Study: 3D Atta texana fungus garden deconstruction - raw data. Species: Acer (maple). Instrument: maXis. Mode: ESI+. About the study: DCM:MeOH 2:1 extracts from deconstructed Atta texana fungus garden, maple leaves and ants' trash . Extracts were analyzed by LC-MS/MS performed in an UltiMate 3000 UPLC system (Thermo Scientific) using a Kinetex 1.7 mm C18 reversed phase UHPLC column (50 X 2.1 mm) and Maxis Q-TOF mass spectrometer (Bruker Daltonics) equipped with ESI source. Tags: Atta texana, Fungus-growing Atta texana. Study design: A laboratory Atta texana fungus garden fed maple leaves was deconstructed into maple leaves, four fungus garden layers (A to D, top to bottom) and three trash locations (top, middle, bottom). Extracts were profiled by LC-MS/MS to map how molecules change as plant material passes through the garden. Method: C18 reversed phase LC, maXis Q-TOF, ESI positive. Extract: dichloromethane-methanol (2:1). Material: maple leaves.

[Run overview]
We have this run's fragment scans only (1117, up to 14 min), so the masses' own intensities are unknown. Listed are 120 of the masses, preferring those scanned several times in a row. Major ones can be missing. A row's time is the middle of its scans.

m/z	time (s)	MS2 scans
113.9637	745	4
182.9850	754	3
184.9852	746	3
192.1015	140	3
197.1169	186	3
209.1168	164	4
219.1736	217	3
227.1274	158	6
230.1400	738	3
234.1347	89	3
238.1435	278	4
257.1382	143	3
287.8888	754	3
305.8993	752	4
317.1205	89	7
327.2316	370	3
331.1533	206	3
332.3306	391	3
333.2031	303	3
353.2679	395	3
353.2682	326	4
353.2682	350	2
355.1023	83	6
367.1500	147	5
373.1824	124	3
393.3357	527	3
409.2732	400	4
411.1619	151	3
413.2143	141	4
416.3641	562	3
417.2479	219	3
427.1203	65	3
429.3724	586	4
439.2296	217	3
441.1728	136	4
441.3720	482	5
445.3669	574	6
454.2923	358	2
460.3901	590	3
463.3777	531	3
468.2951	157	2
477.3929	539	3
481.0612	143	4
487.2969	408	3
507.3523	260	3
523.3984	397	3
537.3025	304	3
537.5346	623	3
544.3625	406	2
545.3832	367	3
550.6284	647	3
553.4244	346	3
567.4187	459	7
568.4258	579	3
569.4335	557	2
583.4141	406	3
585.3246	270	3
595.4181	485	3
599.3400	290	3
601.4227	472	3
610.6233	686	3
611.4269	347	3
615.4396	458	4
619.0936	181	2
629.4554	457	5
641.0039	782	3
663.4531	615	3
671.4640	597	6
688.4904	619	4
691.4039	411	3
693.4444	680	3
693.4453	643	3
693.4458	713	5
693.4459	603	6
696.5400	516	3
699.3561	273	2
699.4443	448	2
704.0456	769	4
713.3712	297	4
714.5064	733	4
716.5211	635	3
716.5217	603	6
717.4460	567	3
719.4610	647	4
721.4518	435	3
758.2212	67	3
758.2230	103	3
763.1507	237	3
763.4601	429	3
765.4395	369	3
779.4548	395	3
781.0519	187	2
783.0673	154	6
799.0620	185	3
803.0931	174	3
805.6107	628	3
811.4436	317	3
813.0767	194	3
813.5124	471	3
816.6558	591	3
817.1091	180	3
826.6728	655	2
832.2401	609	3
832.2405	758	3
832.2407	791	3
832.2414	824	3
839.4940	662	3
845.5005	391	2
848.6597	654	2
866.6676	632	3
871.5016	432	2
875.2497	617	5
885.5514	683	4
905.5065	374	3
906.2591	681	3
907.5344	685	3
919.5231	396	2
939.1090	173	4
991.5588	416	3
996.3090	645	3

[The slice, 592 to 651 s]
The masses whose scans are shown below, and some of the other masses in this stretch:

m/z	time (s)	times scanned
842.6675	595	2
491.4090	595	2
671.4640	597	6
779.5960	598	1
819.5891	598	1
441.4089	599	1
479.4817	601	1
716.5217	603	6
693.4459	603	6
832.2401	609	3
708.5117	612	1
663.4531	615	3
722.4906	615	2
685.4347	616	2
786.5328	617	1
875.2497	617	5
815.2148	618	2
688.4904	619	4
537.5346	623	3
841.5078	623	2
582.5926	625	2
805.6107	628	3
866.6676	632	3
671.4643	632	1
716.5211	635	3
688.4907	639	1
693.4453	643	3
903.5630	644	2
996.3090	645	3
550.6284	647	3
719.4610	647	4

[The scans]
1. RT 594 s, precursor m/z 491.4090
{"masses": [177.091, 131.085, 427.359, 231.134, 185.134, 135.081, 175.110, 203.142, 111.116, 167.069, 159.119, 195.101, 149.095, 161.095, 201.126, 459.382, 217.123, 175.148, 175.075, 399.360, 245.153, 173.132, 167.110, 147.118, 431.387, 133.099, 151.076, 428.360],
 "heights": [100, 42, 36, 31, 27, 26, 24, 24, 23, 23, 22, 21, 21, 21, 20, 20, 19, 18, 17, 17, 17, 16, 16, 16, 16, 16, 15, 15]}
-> Precursor loses CH4O to 459.382, C2H4O2 to 431.387. By mass alone: 173.132 C13H17+. No confident formula. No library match.

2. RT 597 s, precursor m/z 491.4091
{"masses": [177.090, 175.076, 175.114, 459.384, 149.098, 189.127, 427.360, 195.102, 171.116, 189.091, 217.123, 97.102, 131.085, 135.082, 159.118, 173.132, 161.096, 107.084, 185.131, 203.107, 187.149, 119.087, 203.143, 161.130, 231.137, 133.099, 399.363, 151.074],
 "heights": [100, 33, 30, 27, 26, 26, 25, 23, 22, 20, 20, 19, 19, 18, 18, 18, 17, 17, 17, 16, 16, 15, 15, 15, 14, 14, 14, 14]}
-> Ion formula C31H55O4+; adduct and structure open. (p = 0.93).
Fragment ions:
- 131.085 = C10H11+
- 151.074 = C9H11O2+
- 161.096 = C11H13O+
- 171.116 = C13H15+
- 173.132 = C13H17+
- 175.076 = C11H11O2+
- 177.090 = C11H13O2+
- 185.131 = C14H17+
- 189.091 = C12H13O2+
- 189.127 = C13H17O+
- 203.107 = C13H15O2+
- 203.143 = C14H19O+
- 217.123 = C14H17O2+
- 231.137 = C15H19O2+
- 399.363 = C28H47O+ (loss of C3H8O3)
- 459.384 = C30H51O3+ (loss of CH4O)

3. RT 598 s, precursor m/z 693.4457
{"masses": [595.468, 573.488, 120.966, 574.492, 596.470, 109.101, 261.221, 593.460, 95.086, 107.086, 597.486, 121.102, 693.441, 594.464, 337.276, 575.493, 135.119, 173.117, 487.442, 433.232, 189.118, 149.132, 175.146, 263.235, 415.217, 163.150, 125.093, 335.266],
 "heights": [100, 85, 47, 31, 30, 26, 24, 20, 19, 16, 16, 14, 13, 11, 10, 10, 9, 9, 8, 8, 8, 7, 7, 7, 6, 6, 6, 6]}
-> Lipid PA 34:3 (C37H67O8P, [M+Na]+); chains and positions are not fixed. (p = 0.92).
Fragment ions:
- 95.086 = C7H11+
- 107.086 = C8H11+
- 109.101 = C8H13+
- 121.102 = C9H13+
- 125.093 = C6H14NaO+
- 149.132 = C11H17+
- 173.117 = C9H17O3+
- 261.221 = C18H29O+
- 433.232 = C19H39NaO7P+
- 595.468 = C37H64NaO4+ (loss of H3PO4)
- 597.486 = C37H66NaO4+ (loss of HO4P)
- 693.441 = C37H67NaO8P+ precursor

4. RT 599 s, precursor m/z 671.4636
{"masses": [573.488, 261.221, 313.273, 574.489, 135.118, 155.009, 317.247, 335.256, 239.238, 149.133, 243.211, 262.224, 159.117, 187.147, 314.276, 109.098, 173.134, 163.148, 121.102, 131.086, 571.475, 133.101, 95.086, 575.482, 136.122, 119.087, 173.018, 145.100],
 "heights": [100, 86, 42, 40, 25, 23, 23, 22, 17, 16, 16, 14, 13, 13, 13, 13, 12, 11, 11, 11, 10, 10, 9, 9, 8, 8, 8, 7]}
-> Ion C37H68O8P+, likely [M+H]+ of C37H67O8P; structure open. (p = 0.94). Class: Glycerophospholipids.
Fragment ions:
- 95.086 = C7H11+
- 121.102 = C9H13+
- 131.086 = C10H11+
- 133.101 = C10H13+
- 149.133 = C11H17+
- 155.009 = C3H8O5P+
- 159.117 = C12H15+
- 163.148 = C12H19+
- 243.211 = C18H27+
- 261.221 = C18H29O+
- 313.273 = C19H37O3+
- 317.247 = C21H33O2+
- 335.256 = C21H35O3+
- 573.488 = C37H65O4+ (loss of H3PO4)

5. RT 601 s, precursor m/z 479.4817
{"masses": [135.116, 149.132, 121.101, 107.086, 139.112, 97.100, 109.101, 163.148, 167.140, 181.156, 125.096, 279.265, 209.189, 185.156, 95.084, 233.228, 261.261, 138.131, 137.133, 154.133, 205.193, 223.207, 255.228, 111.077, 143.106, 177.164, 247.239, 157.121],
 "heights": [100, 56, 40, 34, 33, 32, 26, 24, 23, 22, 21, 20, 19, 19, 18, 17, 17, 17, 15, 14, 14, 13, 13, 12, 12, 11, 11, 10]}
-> By mass alone: 163.148 C12H19+, 154.133 C8H16N3+, 149.132 C11H17+, 143.106 C8H15O2+, 139.112 C9H15O+, 137.133 C10H17+, 121.101 C9H13+, 109.101 C8H13+, 107.086 C8H11+. No confident formula. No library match.

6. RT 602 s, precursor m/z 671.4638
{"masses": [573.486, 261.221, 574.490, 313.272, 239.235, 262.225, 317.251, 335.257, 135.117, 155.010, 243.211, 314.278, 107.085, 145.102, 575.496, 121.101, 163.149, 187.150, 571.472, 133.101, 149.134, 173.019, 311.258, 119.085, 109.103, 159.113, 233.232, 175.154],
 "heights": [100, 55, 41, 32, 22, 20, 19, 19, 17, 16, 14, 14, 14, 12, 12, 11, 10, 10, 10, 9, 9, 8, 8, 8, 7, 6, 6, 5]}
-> Ion C37H68O8P+, likely [M+H]+ of C37H67O8P; structure open. (p = 0.94).
Fragment ions:
- 107.085 = C8H11+
- 119.085 = C9H11+
- 121.101 = C9H13+
- 133.101 = C10H13+
- 135.117 = C10H15+
- 145.102 = C11H13+
- 155.010 = C3H8O5P+
- 243.211 = C18H27+
- 261.221 = C18H29O+
- 311.258 = C19H35O3+
- 313.272 = C19H37O3+
- 335.257 = C21H35O3+
- 571.472 = C37H63O4+
- 573.486 = C37H65O4+ (loss of H3PO4)

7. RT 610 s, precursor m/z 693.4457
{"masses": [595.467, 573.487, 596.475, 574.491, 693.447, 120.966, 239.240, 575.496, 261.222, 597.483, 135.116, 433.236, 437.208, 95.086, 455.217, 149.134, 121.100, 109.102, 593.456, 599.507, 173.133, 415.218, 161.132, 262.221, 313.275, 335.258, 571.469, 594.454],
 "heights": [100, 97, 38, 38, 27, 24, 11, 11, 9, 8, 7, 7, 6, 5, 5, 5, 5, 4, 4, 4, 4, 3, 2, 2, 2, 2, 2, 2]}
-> Lipid PA 34:3 (C37H67O8P, [M+Na]+); chains and positions are not fixed. (p = 0.95).
Fragment ions:
- 95.086 = C7H11+
- 109.102 = C8H13+
- 121.100 = C9H13+
- 135.116 = C10H15+
- 261.222 = C18H29O+
- 433.236 = C21H38O7P+
- 573.487 = C35H66NaO4+
- 595.467 = C37H64NaO4+ (loss of H3PO4)
- 596.475 = C37H65NaO4+•
- 597.483 = C37H66NaO4+ (loss of HO4P)
- 693.447 = C37H67NaO8P+ precursor

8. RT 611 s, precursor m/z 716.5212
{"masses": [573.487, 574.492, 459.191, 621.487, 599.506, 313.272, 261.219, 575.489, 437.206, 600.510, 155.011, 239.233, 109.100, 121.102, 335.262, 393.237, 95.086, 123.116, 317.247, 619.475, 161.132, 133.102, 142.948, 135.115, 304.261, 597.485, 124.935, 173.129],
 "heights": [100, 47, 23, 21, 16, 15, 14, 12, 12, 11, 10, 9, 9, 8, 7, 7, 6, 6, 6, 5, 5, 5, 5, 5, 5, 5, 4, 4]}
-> Ion formula C39H75NO8P+; adduct and structure open. (p = 0.99). Class: Glycerophospholipids.
Fragment ions:
- 95.086 = C7H11+
- 109.100 = C8H13+
- 123.116 = C9H15+
- 133.102 = C10H13+
- 155.011 = C3H8O5P+
- 161.132 = C12H17+
- 313.272 = C19H37O3+
- 317.247 = C21H33O2+
- 573.487 = C37H65O4+
- 597.485 = C32H70O7P+
- 600.510 = C35H71NO4P+

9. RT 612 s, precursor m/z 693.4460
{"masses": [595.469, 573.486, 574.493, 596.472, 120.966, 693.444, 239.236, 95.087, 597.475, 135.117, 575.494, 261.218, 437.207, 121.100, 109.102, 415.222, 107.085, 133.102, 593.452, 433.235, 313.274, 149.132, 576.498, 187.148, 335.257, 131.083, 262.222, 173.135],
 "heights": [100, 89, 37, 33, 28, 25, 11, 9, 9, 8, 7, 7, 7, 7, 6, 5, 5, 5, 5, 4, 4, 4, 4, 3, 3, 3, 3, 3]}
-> Lipid PA 34:3 (C37H67O8P, [M+Na]+); chains and positions are not fixed. (p = 0.95).
Fragment ions:
- 107.085 = C8H11+
- 121.100 = C9H13+
- 135.117 = C10H15+
- 149.132 = C11H17+
- 239.236 = C16H31O+
- 261.218 = C16H30NaO+
- 313.274 = C19H37O3+
- 433.235 = C21H38O7P+
- 437.207 = C21H35NaO6P+
- 573.486 = C35H66NaO4+
- 595.469 = C37H64NaO4+ (loss of H3PO4)
- 693.444 = C37H67NaO8P+ precursor

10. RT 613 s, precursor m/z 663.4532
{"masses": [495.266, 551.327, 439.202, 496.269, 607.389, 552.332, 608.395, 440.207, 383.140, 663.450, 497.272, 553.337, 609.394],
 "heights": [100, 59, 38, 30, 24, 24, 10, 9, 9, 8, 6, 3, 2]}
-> [M+H]+, C42H63O4P, CC(C)(C)c1ccc(OP(=O)(Oc2ccc(C(C)(C)C)cc2C(C)(C)C)Oc2ccc(C(C)(C)C)cc2C(C)(C)C)c(C(C)(C)C)c1, Tris(2,4-di-tert-butylphenyl)phosphate [level 2].
Fragment ions:
- 383.140 = C22H24O4P+
- 439.202 = C26H32O4P+
- 495.266 = C30H40O4P+
- 551.327 = C34H48O4P+
- 607.389 = C38H56O4P+ (loss of C4H8)
- 663.450 = C42H64O4P+ precursor

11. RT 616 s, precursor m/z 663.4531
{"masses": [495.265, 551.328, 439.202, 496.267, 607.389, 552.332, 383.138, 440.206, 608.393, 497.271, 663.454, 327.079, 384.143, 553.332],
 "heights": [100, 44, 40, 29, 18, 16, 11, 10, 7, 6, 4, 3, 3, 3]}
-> Neutral formula C42H63O4P ([M+H]+); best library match Tris(2,4-di-tert-butylphenyl)phosphate, SMILES c1(C(C)(C)C)cc(C(C)(C)C)ccc1OP(=O)(Oc1ccc(C(C)(C)C)cc1C(C)(C)C)Oc1ccc(C(C)(C)C)cc1C(C)(C)C.
Fragment ions:
- 439.202 = C26H32O4P+
- 495.265 = C30H40O4P+
- 551.328 = C34H48O4P+
- 607.389 = C38H56O4P+ (loss of C4H8)
- 663.454 = C42H64O4P+ precursor

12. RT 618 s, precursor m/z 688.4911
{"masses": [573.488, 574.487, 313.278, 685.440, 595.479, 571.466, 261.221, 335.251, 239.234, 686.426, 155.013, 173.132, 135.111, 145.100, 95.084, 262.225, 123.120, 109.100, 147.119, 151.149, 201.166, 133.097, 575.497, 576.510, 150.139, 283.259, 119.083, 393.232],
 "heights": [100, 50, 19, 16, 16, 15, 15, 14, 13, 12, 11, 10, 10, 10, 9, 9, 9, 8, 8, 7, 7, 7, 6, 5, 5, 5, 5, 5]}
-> Ion formula C37H71NO8P+; adduct and structure open. (p = 0.96).
Fragment ions:
- 109.100 = C8H13+
- 145.100 = C11H13+
- 151.149 = C11H19+
- 173.132 = C13H17+
- 261.221 = C18H29O+

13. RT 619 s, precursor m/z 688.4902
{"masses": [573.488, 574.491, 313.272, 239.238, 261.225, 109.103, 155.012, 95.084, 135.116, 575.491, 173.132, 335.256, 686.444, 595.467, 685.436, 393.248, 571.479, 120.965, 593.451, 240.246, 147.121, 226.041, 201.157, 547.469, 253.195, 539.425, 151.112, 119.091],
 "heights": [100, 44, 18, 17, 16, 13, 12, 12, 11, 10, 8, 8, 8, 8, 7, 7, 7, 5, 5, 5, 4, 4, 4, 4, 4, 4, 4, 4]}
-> Ion formula C37H71NO8P+; adduct and structure open. (p = 0.97). Class: Glycerophospholipids.
Fragment ions:
- 135.116 = C10H15+
- 173.132 = C13H17+
- 313.272 = C19H37O3+
- 335.256 = C21H35O3+
- 593.451 = C32H66O7P+ (loss of C5H5NO)
- 595.467 = C32H68O7P+ (loss of C5H3NO)

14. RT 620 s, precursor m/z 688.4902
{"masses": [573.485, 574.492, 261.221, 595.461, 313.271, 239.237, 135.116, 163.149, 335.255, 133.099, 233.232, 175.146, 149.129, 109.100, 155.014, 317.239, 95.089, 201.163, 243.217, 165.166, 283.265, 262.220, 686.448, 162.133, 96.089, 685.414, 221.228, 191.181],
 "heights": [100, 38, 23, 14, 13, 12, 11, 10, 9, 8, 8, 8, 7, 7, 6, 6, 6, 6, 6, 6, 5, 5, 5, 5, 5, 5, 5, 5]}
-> Ion formula C37H71NO8P+; adduct and structure open. (p = 0.99).
Fragment ions:
- 135.116 = C10H15+
- 201.163 = C15H21+
- 239.237 = C16H31O+
- 261.221 = C18H29O+

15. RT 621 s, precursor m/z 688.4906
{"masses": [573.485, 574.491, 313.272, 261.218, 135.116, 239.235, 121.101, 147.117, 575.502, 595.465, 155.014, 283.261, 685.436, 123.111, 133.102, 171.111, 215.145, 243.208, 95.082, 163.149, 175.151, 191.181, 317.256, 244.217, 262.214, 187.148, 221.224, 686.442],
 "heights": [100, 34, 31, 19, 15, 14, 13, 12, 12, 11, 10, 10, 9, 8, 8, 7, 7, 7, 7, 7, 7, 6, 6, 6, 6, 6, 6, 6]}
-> Ion formula C37H71NO8P+; adduct and structure open. (p = 0.96). Class: Glycerophospholipids.
Fragment ions:
- 121.101 = C9H13+
- 133.102 = C10H13+
- 135.116 = C10H15+
- 147.117 = C11H15+
- 163.149 = C12H19+
- 187.148 = C14H19+

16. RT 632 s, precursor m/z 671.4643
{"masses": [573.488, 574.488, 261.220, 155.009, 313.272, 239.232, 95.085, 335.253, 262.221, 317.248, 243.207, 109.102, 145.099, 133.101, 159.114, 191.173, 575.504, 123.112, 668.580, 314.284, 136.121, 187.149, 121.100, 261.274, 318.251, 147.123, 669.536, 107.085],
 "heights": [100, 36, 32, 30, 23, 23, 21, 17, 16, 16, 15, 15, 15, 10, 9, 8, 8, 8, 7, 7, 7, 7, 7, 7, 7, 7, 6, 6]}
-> Probably PA 34:3, C37H67O8P, as [M+H]+. Another ion of the same compound would help confirm this. (p = 0.71).
Fragment ions:
- 95.085 = C7H11+
- 107.085 = C8H11+
- 109.102 = C8H13+
- 121.100 = C9H13+
- 133.101 = C10H13+
- 261.220 = C18H29O+
- 313.272 = C19H37O3+
- 317.248 = C21H33O2+
- 573.488 = C37H65O4+ (loss of H3PO4)
- 575.504 = C37H67O4+ (loss of HO4P)

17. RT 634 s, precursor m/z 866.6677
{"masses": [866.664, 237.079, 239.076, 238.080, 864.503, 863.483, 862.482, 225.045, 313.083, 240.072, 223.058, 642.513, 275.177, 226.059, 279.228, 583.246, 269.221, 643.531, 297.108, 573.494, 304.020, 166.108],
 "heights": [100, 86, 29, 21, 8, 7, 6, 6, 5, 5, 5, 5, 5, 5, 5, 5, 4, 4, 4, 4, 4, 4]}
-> Lipid HexCer 42:1;O4 (C48H93NO10, [M+Na]+); chains and positions are not fixed. Another ion of the same compound would help confirm this. (p = 0.91).
Fragment ions:
- 166.108 = C6H16NO4+
- 223.058 = C9H12NaO5+
- 237.079 = C15H11NO2+•
- 239.076 = C8H15O8+
- 240.072 = C7H14NO8+
- 279.228 = C16H32NaO2+
- 866.664 = C48H93NNaO10+ precursor

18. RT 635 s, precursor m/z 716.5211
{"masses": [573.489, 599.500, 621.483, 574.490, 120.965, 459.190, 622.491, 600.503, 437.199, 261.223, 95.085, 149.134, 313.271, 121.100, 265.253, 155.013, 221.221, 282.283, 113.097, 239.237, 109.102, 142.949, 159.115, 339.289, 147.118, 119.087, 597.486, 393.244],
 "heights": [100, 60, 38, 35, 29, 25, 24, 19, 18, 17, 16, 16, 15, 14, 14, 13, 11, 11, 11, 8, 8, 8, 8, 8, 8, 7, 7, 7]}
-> Ion formula C39H75NO8P+; adduct and structure open. (p = 0.91). Class: Glycerophospholipids.
Fragment ions:
- 95.085 = C7H11+
- 109.102 = C8H13+
- 113.097 = C7H13O+
- 239.237 = C16H31O+
- 265.253 = C18H33O+
- 339.289 = C21H39O3+
- 573.489 = C37H65O4+
- 597.486 = C32H70O7P+
- 621.483 = C34H70O7P+ (loss of C5H5NO)

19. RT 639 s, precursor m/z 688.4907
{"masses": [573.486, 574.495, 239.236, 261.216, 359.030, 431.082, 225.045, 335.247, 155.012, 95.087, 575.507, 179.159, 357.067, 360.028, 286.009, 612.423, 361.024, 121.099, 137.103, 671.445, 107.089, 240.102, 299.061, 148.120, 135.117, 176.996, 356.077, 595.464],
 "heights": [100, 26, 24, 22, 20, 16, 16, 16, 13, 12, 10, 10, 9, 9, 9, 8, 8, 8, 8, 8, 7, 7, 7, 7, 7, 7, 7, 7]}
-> Ion formula C37H71NO8P+; adduct and structure open. (p = 0.98). Class: Glycerophospholipids.
Fragment ions:
- 135.117 = C10H15+
- 239.236 = C16H31O+
- 240.102 = C15H14NO2+
- 574.495 = C33H69NO4P+

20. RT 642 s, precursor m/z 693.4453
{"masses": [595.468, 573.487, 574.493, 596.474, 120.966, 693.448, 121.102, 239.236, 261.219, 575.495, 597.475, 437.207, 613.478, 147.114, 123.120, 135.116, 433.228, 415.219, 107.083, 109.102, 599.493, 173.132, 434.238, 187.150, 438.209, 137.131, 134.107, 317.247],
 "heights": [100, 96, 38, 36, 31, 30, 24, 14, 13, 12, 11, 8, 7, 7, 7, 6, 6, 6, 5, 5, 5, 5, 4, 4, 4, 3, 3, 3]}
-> Lipid PA 34:3 (C37H67O8P, [M+Na]+); chains and positions are not fixed. (p = 0.94).
Fragment ions:
- 109.102 = C8H13+
- 135.116 = C10H15+
- 173.132 = C13H17+
- 239.236 = C16H31O+
- 261.219 = C16H30NaO+
- 437.207 = C21H35NaO6P+
- 573.487 = C35H66NaO4+
- 595.468 = C37H64NaO4+ (loss of H3PO4)
- 613.478 = C37H66NaO5+ (loss of HPO3)
- 693.448 = C37H67NaO8P+ precursor

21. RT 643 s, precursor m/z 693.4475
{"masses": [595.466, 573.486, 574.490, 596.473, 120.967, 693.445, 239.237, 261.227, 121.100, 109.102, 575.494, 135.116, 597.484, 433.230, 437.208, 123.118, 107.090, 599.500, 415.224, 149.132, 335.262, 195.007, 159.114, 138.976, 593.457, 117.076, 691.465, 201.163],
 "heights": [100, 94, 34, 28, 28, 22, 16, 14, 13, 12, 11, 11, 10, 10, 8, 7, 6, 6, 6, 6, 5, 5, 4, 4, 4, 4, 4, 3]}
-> Lipid PA 34:3 (C37H67O8P, [M+Na]+); chains and positions are not fixed. (p = 0.94).
Fragment ions:
- 149.132 = C11H17+
- 239.237 = C16H31O+
- 415.224 = C21H36O6P+
- 573.486 = C35H66NaO4+
- 595.466 = C37H64NaO4+ (loss of H3PO4)
- 597.484 = C37H66NaO4+ (loss of HO4P)
- 693.445 = C37H67NaO8P+ precursor

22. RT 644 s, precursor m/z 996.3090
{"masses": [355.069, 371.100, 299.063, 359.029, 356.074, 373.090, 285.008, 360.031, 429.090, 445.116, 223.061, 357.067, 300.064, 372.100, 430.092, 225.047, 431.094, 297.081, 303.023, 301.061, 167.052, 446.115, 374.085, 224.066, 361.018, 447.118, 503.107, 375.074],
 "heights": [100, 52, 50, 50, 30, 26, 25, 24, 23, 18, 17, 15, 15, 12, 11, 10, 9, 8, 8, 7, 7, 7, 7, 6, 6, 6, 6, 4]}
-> Likely siloxane background ion. (p = 0.95)

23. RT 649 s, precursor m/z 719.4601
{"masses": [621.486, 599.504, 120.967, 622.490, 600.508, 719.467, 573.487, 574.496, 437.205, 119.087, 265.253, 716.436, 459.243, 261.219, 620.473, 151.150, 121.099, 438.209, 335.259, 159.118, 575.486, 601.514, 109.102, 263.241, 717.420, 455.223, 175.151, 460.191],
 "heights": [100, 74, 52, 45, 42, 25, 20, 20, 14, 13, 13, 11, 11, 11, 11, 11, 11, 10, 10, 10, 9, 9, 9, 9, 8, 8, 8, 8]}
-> Probably PA 36:4, C39H69O8P, as [M+Na]+. A better scan would help confirm this. (p = 0.81).
Fragment ions:
- 109.102 = C8H13+
- 159.118 = C12H15+
- 261.219 = C16H30NaO+
- 265.253 = C18H33O+
- 335.259 = C21H35O3+
- 437.205 = C21H35NaO6P+
- 574.496 = C37H66O4+•
- 621.486 = C39H66NaO4+ (loss of H3PO4)
- 719.467 = C39H69NaO8P+ precursor

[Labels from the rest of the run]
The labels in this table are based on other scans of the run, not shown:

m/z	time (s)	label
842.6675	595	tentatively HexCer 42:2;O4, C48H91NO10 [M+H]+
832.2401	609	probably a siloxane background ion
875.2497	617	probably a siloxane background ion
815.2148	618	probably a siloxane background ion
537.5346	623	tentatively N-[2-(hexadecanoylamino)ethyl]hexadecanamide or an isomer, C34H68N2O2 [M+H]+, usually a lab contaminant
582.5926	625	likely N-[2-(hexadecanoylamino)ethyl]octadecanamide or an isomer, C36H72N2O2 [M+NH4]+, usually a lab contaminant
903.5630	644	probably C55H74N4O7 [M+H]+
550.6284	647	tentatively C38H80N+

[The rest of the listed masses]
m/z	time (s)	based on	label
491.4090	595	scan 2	C31H55O4+
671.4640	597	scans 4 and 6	probably C37H67O8P [M+H]+
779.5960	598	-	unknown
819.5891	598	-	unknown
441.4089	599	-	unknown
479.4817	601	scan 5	unknown
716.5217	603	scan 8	C39H75NO8P+
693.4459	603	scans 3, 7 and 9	PA 34:3, C37H67O8P [M+Na]+
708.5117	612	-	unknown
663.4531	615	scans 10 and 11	putatively Tris(2,4-di-tert-butylphenyl)phosphate, C42H63O4P [M+H]+, usually a lab contaminant
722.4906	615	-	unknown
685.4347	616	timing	probably [M+Na]+ of the molecule that gives 663.4531 (putatively Tris(2,4-di-tert-butylphenyl)phosphate), usually a lab contaminant
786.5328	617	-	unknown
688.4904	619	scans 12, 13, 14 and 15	C37H71NO8P+
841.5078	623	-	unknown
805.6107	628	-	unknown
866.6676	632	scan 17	likely HexCer 42:1;O4, C48H93NO10 [M+Na]+
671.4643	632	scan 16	likely PA 34:3, C37H67O8P [M+H]+
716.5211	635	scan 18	C39H75NO8P+
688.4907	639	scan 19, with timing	probably [M+NH4]+ of the molecule that gives 693.4453 (PA 34:3)
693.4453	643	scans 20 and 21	PA 34:3, C37H67O8P [M+Na]+
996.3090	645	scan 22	probably a siloxane background ion
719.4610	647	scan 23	likely PA 36:4, C39H69O8P [M+Na]+

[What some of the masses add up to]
- At 615 s, 2 masses probably come from one molecule, putatively Tris(2,4-di-tert-butylphenyl)phosphate (C42H63O4P), usually a lab contaminant: 663.4531 [M+H]+ and 685.4347 [M+Na]+.
- At 643 s, 2 masses probably come from one molecule, PA 34:3 (C37H67O8P): 693.4453 [M+Na]+ and 688.4907 [M+NH4]+.